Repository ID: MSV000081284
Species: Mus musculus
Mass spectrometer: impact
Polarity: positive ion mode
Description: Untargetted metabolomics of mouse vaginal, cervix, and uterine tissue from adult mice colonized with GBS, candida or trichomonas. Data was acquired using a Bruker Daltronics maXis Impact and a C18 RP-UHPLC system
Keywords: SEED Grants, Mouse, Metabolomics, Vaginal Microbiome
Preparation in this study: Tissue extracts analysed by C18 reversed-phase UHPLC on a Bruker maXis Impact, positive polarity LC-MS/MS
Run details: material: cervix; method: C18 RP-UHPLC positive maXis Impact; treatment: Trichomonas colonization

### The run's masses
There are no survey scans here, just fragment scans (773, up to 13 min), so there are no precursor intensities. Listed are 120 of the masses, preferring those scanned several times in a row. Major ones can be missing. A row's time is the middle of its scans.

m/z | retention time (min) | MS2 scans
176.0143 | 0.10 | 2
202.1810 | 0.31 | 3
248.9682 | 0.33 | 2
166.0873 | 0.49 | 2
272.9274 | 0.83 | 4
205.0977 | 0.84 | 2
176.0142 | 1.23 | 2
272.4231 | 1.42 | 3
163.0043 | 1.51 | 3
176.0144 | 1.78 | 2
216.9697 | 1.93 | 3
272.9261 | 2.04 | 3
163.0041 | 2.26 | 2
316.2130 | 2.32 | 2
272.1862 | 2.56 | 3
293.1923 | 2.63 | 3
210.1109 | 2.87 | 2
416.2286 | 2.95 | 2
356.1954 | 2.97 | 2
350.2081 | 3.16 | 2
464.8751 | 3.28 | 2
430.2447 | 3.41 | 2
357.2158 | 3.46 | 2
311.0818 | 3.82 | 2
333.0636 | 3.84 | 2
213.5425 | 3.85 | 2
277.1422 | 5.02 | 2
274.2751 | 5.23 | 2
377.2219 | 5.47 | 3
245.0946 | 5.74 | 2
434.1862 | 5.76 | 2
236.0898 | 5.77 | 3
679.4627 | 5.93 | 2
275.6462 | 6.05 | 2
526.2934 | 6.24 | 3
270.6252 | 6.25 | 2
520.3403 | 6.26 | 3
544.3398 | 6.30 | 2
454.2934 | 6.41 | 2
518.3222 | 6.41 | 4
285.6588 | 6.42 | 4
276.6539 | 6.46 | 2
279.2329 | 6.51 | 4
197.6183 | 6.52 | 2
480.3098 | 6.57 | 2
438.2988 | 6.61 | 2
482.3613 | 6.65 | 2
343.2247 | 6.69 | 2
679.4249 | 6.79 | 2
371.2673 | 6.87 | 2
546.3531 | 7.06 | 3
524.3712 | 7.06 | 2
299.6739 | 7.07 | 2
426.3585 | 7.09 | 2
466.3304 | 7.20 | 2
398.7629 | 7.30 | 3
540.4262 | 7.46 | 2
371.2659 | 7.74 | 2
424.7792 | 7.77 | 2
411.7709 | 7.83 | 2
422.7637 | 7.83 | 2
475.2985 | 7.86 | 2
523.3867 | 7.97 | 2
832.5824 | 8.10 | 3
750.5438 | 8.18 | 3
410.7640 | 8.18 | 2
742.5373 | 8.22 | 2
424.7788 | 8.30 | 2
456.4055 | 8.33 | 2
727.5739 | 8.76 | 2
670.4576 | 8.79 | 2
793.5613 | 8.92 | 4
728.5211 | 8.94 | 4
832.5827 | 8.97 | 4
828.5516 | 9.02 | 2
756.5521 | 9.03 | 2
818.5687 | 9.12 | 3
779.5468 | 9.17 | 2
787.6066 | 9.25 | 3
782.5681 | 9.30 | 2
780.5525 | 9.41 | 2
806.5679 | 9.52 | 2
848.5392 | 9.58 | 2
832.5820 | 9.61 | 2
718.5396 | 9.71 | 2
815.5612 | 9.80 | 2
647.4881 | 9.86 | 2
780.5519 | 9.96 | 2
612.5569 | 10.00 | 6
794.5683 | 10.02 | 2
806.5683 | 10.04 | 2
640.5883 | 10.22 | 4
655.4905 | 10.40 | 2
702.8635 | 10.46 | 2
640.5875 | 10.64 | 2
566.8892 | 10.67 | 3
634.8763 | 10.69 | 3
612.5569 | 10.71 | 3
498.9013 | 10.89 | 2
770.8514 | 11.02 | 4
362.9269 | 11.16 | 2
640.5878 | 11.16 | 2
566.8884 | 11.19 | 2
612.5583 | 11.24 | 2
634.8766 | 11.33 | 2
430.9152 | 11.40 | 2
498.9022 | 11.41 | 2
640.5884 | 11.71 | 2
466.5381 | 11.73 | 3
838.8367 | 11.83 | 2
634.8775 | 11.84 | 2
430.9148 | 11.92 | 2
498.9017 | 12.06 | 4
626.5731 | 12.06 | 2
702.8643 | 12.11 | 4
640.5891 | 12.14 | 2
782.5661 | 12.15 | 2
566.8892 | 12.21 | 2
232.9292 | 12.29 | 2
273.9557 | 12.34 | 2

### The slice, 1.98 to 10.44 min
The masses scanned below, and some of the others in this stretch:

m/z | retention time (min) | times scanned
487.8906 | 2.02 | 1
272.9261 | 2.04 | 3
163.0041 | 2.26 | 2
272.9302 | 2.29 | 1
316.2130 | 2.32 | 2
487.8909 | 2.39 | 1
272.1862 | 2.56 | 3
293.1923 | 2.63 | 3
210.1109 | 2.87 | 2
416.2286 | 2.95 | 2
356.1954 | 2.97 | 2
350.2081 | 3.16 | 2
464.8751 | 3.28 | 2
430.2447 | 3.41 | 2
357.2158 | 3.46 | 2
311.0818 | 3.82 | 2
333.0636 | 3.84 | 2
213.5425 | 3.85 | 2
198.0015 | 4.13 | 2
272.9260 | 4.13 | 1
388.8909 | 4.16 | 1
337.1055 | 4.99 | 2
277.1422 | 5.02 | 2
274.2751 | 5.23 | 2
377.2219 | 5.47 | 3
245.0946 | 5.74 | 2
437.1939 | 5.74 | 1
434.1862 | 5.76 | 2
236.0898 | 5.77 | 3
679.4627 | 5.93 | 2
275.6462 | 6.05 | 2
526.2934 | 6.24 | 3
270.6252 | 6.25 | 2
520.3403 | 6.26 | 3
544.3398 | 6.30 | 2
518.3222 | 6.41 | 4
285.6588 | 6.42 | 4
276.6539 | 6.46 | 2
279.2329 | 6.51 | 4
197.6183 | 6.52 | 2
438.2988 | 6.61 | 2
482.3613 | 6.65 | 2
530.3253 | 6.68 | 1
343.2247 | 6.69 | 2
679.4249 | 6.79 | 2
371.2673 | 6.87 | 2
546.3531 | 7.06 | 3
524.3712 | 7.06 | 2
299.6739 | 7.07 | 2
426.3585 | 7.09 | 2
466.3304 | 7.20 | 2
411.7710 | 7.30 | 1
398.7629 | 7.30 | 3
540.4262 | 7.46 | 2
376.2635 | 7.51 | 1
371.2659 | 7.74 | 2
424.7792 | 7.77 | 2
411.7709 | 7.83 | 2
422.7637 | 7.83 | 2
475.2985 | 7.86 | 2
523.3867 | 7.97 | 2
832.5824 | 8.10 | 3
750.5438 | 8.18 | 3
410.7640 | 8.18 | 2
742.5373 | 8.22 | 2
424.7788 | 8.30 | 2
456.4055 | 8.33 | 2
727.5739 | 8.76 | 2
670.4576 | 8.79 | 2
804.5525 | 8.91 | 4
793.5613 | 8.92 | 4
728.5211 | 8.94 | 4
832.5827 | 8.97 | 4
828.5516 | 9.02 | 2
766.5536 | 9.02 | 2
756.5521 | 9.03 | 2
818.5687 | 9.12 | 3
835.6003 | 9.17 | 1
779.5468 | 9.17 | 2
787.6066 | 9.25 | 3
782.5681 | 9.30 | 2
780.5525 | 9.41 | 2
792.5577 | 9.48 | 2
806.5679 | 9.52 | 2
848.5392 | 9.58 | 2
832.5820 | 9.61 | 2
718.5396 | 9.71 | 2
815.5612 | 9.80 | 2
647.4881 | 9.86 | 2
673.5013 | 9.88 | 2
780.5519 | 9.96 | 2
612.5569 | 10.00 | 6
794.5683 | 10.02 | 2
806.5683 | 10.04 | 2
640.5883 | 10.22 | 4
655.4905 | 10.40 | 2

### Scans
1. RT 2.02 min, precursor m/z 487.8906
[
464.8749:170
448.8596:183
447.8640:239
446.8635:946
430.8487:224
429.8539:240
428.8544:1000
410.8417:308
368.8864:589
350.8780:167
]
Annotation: Reads as inorganic or metal-containing ion. Confidence 0.80.

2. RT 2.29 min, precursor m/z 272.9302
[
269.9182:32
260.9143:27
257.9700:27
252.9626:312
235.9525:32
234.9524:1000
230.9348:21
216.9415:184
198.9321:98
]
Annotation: Reads as inorganic or metal-containing ion. Confidence 0.80.

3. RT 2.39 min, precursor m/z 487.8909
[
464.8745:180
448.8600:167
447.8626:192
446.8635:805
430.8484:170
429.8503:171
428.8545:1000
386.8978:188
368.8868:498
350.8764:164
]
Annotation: Reads as inorganic or metal-containing ion. Confidence 0.80.

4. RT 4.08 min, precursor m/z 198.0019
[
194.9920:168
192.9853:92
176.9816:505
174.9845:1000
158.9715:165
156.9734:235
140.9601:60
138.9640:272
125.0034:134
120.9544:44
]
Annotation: Reads as inorganic or metal-containing ion. Confidence 0.80.

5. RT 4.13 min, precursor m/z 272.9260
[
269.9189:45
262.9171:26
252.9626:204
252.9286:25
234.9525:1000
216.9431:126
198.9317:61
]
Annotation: Reads as inorganic or metal-containing ion. Confidence 0.80.

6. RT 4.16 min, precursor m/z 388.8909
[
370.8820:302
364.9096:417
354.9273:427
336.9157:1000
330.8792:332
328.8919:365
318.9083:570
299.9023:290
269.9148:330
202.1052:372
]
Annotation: Reads as inorganic or metal-containing ion. Confidence 0.80.

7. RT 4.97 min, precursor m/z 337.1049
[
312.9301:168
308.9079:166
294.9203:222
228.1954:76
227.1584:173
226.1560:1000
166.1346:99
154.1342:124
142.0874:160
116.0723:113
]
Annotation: Unassigned.

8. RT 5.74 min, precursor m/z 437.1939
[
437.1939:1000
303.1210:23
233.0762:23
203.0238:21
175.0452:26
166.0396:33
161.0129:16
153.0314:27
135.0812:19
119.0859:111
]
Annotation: [M+Na]+ of C24H30O6; a weak lead is Dimethyldibenzylidene sorbitol, Cc1ccc(C2OC3COC(c4ccc(C)c(C)c4)OC3C(C(O)CO)O2)cc1C or something close to it. Confidence 0.55.
Possible structures for C24H30O6 [M+Na]+ (probability): Dimethyldibenzylidene sorbitol, Cc1ccc(C2OC3COC(c4ccc(C)c(C)c4)OC3C(C(O)CO)O2)cc1C (0.19); Cc1ccc(C2OCC(C3OC(c4ccc(C)c(C)c4)OC3C(O)CO)O2)cc1C (0.06); Cc1ccc(C2OC3COC(c4ccc(C)cc4C)OC3C(C(O)CO)O2)c(C)c1 (0.05); Cc1cc(C)cc(C2OC3COC(c4cc(C)cc(C)c4)OC3C(C(O)CO)O2)c1 (0.05); CCc1ccc(C2OC3COC(c4ccc(CC)cc4)OC3C(C(O)CO)O2)cc1 (0.05); none of these (0.60)
Peaks: 437.1939 precursor; 303.1210 C15H20NaO5+; 166.0396 C10H7NaO+•; 153.0314 C9H6NaO+; 135.0812 C9H11O+; 119.0859 C9H11+

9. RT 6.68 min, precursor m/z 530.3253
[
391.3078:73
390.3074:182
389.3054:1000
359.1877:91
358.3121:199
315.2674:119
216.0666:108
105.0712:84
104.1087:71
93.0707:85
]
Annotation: Probably LPE 22:4, C27H48NO7P, as [M+H]+. Confidence 0.79.
Peaks: 389.3054 C25H41O3+; 358.3121 C24H40NO+; 216.0666 C12H10NO3+; 105.0712 C8H9+; 93.0707 C7H9+

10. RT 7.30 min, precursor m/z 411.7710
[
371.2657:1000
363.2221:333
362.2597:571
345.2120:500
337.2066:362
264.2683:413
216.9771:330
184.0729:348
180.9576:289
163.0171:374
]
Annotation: Unknown.

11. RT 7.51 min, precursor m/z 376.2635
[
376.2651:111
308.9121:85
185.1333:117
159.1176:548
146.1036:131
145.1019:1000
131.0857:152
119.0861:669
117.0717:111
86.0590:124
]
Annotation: Best ion formula, uncertain: C26H34NO+. Confidence 0.58.
Peaks: 376.2651 precursor; 185.1333 C14H17+; 159.1176 C12H15+; 145.1019 C11H13+; 131.0857 C10H11+; 119.0861 C9H11+

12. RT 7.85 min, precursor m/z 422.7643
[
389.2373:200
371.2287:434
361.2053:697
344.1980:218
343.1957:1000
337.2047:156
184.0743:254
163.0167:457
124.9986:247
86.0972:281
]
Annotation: No confident match or formula.

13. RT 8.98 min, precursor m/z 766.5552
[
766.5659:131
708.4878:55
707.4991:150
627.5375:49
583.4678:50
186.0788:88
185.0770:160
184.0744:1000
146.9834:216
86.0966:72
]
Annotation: Best ion formula, uncertain: C40H81NO10P+. A better scan would help confirm this. Confidence 0.74.
Peaks: 766.5659 precursor; 708.4878 C36H71NO10P+ loss of C4H10; 184.0744 C5H15NO4P+; 86.0966 C5H12N+

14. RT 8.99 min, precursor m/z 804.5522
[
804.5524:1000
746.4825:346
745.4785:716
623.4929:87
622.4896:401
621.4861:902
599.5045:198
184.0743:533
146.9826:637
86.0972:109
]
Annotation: A weak lead: PC 36:4, C44H80NO8P, [M+Na]+. Confidence 0.61.
Peaks: 804.5524 precursor; 745.4785 C41H71NaO8P+ loss of C3H9N; 146.9826 C2H5NaO4P+; 86.0972 C5H12N+

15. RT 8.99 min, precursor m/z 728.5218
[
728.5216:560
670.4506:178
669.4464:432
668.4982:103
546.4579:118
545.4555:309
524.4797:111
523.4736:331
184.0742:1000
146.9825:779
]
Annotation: Best ion formula, uncertain: C38H76NNaO8P+. Confidence 0.75.
Peaks: 728.5216 precursor; 669.4464 C35H67NaO8P+ loss of C3H9N; 668.4982 C36H72NNaO6P+ loss of C2H4O2; 545.4555 C33H62NaO4+; 146.9825 C2H5NaO4P+

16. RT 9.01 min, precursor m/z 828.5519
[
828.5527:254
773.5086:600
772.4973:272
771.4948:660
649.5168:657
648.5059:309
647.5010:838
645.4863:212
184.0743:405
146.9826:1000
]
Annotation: Best ion formula, uncertain: C46H80NNaO8P+. Confidence 0.53.
Peaks: 828.5527 precursor; 773.5086 C43H75NaO8P+ loss of C3H5N; 771.4948 C43H73NaO8P+ loss of C3H7N; 146.9826 C2H5NaO4P+

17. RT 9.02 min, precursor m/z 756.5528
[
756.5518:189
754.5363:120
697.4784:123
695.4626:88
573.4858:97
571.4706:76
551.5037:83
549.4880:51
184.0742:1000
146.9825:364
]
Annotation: Ion C42H79NO8P+, likely [M+H]+ of C42H78NO8P; structure open. Confidence 0.87.
Peaks: 756.5518 precursor; 551.5037 C35H67O4+; 549.4880 C35H65O4+; 184.0742 C5H15NO4P+

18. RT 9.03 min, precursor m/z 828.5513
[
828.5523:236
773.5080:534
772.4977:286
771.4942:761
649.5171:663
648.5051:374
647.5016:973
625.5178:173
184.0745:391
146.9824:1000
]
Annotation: Best ion formula, uncertain: C46H80NNaO8P+. Confidence 0.53.
Peaks: 828.5523 precursor; 771.4942 C43H73NaO8P+ loss of C3H7N; 146.9824 C2H5NaO4P+

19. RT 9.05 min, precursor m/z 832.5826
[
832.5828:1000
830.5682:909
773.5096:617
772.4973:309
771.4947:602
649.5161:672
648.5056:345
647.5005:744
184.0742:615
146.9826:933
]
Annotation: Losses from the precursor: C3H9N to 773.5096.

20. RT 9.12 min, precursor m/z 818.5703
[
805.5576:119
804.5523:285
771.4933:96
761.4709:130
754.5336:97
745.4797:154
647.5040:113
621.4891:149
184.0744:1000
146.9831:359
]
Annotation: Best ion formula, uncertain: C45H82NNaO8P+. Confidence 0.80.
Peaks: 804.5523 C44H80NNaO8P+ loss of CH2; 745.4797 C41H71NaO8P+ loss of C4H11N; 146.9831 C2H5NaO4P+

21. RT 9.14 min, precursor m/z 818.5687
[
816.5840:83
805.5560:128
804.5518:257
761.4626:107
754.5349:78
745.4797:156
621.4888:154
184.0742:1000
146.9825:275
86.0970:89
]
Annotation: Best ion formula, uncertain: C45H82NNaO8P+. Confidence 0.80.
Peaks: 804.5518 C44H80NNaO8P+ loss of CH2; 754.5349 C40H78NNaO8P+ loss of C5H4; 745.4797 C41H71NaO8P+ loss of C4H11N; 146.9825 C2H5NaO4P+; 86.0970 C5H12N+

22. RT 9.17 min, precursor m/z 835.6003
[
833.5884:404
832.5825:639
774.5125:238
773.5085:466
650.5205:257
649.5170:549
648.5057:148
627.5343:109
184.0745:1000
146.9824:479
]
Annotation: Best ion formula, uncertain: C47H84N2O8P+. This ion alone may not settle the call.

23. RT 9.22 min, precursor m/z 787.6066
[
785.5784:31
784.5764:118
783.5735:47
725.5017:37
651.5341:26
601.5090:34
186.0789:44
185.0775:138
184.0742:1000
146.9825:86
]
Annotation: Ion formula C44H85NO8P+; adduct and structure open. Confidence 0.97. Class: Glycerophospholipids. The selected precursor is its M+1 isotope peak.

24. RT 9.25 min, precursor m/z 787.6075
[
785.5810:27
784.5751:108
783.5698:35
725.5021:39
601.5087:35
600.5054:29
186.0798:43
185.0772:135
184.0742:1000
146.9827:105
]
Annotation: Ion formula C44H85NO8P+; adduct and structure open. The selected precursor is its M+1 isotope peak. Confidence 0.98.

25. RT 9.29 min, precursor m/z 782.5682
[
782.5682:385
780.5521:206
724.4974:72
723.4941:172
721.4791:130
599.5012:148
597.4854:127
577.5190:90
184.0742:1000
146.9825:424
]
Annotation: Best ion formula, uncertain: C44H81NO8P+. Confidence 0.70. Class: Glycerophospholipids.
Peaks: 782.5682 precursor; 597.4854 C32H70O7P+; 577.5190 C37H69O4+; 184.0742 C5H15NO4P+

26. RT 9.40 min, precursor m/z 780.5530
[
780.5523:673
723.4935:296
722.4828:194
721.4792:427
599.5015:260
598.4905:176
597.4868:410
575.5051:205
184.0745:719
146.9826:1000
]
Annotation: A weak lead: PC 34:2, C42H80NO8P, [M+Na]+. Confidence 0.52.
Peaks: 780.5523 precursor; 723.4935 C39H73NaO8P+ loss of C3H7N; 721.4792 C39H71NaO8P+ loss of C3H9N; 146.9826 C2H5NaO4P+

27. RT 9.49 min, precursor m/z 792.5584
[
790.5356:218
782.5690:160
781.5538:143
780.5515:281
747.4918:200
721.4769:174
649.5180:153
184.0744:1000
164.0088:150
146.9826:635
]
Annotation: Ion formula C45H79NO8P+; adduct and structure open. A better scan would help confirm this.

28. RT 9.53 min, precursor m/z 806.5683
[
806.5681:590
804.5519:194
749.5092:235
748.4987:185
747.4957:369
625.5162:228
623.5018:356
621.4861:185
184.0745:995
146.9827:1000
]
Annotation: Best ion formula, uncertain: C44H82NNaO8P+. Confidence 0.74.
Peaks: 806.5681 precursor; 749.5092 C41H75NaO8P+ loss of C3H7N; 747.4957 C41H73NaO8P+ loss of C3H9N; 146.9827 C2H5NaO4P+

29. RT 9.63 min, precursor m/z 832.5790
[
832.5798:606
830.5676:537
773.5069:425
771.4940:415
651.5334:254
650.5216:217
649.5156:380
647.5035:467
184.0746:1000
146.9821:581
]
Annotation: Losses from the precursor: C3H9N to 773.5069.

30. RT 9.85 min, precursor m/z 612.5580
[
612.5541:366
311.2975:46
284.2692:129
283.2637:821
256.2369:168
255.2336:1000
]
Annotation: Candidate ion formulas, none certain: C37H74NO5+, score 0.82. Under C37H74NO5+: fragments: 311.2975 C20H39O2+, 283.2637 C18H35O2+, 255.2336 C16H31O2+. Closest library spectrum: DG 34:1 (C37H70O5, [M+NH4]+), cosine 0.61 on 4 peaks; too weak to name it.

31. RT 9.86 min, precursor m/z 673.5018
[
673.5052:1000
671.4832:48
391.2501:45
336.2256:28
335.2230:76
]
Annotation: Ion C39H70NaO7+, likely [M+Na]+ of C39H70O7; structure open. A better scan would help confirm this. Confidence 0.73.
Peaks: 673.5052 precursor; 391.2501 C23H35O5+

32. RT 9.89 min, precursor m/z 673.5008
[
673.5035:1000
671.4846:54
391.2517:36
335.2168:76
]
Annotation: Best ion formula, uncertain: C39H70NaO7+. A better scan would help confirm this.

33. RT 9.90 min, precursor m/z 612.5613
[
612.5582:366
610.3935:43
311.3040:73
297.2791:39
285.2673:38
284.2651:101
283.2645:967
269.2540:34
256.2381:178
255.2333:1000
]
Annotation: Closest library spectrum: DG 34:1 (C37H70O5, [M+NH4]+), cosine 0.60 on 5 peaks; too weak to name it.

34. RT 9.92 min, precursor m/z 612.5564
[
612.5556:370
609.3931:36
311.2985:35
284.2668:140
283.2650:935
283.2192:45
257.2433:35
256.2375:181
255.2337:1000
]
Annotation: Candidate ion formulas, none certain: C37H74NO5+, score 0.70. Under C37H74NO5+: assigned ions: 283.2650 C18H35O2+, 255.2337 C16H31O2+. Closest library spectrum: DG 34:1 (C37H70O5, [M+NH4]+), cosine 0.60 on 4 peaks; too weak to name it.

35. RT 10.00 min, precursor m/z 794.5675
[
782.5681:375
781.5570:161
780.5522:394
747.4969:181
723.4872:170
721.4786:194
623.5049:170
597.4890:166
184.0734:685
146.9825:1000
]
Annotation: Ion formula C45H81NO8P+; adduct and structure open.

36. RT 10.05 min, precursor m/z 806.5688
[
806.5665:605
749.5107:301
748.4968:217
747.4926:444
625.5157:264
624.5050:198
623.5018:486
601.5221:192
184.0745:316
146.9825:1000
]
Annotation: Best ion formula, uncertain: C44H82NNaO8P+. Confidence 0.74.
Peaks: 806.5665 precursor; 749.5107 C41H75NaO8P+ loss of C3H7N; 747.4926 C41H73NaO8P+ loss of C3H9N; 146.9825 C2H5NaO4P+

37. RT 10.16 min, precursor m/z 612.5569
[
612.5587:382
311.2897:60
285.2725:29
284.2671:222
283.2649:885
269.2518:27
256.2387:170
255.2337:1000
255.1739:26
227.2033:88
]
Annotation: Candidate ion formulas, none certain: C37H74NO5+, score 0.77. Under C37H74NO5+: fragment formulas: 283.2649 C18H35O2+, 255.2337 C16H31O2+. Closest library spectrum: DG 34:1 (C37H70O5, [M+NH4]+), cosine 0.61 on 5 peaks; too weak to name it.

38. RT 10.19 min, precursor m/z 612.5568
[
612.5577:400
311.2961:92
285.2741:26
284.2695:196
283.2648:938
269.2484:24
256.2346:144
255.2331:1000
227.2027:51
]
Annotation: Candidate ion formulas, none certain: C37H74NO5+, score 0.86. Under C37H74NO5+: fragments: 311.2961 C20H39O2+, 283.2648 C18H35O2+, 255.2331 C16H31O2+, 227.2027 C14H27O2+. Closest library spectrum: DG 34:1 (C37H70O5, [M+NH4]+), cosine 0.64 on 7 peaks; too weak to name it.

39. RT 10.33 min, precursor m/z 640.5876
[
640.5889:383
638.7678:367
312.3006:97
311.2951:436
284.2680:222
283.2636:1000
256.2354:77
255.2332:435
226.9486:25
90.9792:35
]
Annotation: Best ion formula, uncertain: C39H78NO5+.
Peaks: 640.5889 precursor; 311.2951 C20H39O2+; 283.2636 C18H35O2+; 255.2332 C16H31O2+

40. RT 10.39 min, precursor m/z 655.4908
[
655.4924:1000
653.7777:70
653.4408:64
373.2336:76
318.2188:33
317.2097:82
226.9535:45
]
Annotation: Best ion formula, uncertain: C39H68NaO6+. A better scan would help confirm this.

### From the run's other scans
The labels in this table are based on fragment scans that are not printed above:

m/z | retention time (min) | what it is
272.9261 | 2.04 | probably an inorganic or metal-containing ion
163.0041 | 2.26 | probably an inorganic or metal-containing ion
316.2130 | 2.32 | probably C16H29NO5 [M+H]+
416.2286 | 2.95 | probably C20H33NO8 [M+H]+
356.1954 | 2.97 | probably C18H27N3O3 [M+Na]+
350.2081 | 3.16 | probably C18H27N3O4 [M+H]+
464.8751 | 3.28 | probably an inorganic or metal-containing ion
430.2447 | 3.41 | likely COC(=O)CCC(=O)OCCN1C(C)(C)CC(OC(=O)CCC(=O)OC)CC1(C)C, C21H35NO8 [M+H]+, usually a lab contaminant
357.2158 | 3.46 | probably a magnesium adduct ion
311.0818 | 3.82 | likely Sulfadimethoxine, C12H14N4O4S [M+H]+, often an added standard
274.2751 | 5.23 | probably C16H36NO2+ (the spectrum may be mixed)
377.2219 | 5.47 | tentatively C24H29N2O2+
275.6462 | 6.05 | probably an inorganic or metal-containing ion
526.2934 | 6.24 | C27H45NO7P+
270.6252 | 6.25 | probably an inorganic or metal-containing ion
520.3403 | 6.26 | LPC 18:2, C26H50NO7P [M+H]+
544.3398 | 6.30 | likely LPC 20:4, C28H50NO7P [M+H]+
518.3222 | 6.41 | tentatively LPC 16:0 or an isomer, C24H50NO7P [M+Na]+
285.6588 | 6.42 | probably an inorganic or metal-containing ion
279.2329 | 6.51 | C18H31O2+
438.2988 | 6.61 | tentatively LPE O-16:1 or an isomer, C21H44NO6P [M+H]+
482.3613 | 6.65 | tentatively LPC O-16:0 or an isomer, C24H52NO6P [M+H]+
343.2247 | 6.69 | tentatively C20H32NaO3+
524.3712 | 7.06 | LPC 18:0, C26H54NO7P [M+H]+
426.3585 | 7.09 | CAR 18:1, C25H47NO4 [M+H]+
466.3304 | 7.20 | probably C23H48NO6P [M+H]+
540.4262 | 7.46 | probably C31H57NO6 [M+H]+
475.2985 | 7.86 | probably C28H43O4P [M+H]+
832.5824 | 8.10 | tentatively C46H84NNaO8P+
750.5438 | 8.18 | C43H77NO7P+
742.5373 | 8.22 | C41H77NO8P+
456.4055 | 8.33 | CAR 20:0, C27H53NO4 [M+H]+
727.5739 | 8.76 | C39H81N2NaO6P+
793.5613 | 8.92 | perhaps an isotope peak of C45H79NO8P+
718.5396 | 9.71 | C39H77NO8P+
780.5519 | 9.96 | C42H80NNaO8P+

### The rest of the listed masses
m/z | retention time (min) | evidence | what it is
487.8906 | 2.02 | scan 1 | probably an inorganic or metal-containing ion
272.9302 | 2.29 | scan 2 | probably an inorganic or metal-containing ion
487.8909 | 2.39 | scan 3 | probably an inorganic or metal-containing ion
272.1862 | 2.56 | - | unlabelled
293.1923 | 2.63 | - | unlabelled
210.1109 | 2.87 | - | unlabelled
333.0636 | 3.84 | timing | probably [M+Na]+ of the molecule that gives 311.0818 (likely Sulfadimethoxine), often an added standard
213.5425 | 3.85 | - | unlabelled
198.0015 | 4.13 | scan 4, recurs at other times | probably an inorganic or metal-containing ion (perhaps background, or a peak's tail)
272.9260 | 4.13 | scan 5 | probably an inorganic or metal-containing ion
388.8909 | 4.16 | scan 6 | probably an inorganic or metal-containing ion
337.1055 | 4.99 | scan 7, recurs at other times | unlabelled (perhaps background, or a peak's tail)
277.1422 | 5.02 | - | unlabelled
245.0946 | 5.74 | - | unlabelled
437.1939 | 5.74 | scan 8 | tentatively Dimethyldibenzylidene sorbitol or an isomer, C24H30O6 [M+Na]+
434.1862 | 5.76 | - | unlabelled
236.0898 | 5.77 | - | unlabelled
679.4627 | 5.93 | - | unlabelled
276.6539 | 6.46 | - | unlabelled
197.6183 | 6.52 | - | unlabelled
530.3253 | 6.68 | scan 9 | likely LPE 22:4, C27H48NO7P [M+H]+
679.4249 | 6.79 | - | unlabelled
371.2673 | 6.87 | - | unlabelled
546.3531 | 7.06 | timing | probably [M+Na]+ of the molecule that gives 524.3712 (LPC 18:0)
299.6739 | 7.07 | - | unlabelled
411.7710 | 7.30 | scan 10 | unlabelled
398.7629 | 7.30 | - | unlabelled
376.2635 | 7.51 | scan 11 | tentatively C26H34NO+
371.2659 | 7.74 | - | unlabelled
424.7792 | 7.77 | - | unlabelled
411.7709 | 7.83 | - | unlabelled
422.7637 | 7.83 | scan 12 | unlabelled
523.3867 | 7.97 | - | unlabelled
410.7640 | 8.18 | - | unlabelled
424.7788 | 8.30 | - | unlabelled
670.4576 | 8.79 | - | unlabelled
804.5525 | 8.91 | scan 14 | tentatively PC 36:4, C44H80NO8P [M+Na]+
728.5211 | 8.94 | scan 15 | tentatively C38H76NNaO8P+
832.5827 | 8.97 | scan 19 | unlabelled
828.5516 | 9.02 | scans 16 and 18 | tentatively C46H80NNaO8P+
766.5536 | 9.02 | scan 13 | tentatively C40H81NO10P+
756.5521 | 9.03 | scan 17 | probably C42H78NO8P [M+H]+
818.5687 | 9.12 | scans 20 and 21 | tentatively C45H82NNaO8P+
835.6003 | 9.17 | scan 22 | tentatively C47H84N2O8P+
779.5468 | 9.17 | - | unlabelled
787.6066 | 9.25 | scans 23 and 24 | perhaps an isotope peak of C44H85NO8P+
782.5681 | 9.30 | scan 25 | tentatively C44H81NO8P+
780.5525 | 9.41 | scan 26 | tentatively PC 34:2, C42H80NO8P [M+Na]+
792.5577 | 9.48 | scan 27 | probably C45H79NO8P+
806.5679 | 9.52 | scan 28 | tentatively C44H82NNaO8P+
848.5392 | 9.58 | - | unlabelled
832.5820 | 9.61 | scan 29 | unlabelled
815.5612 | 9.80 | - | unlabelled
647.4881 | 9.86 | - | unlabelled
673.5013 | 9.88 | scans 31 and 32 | probably C39H70O7 [M+Na]+
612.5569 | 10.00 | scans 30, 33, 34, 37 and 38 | unlabelled
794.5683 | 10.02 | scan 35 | probably C45H81NO8P+
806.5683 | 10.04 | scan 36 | tentatively C44H82NNaO8P+
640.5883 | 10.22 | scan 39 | tentatively C39H78NO5+
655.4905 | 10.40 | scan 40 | tentatively C39H68NaO6+

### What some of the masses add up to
- At 3.82 min, 2 masses probably come from one molecule, likely Sulfadimethoxine (C12H14N4O4S), often an added standard: 311.0818 [M+H]+ and 333.0636 [M+Na]+.
- At 7.06 min, 2 masses probably come from one molecule, LPC 18:0 (C26H54NO7P): 524.3712 [M+H]+ and 546.3531 [M+Na]+.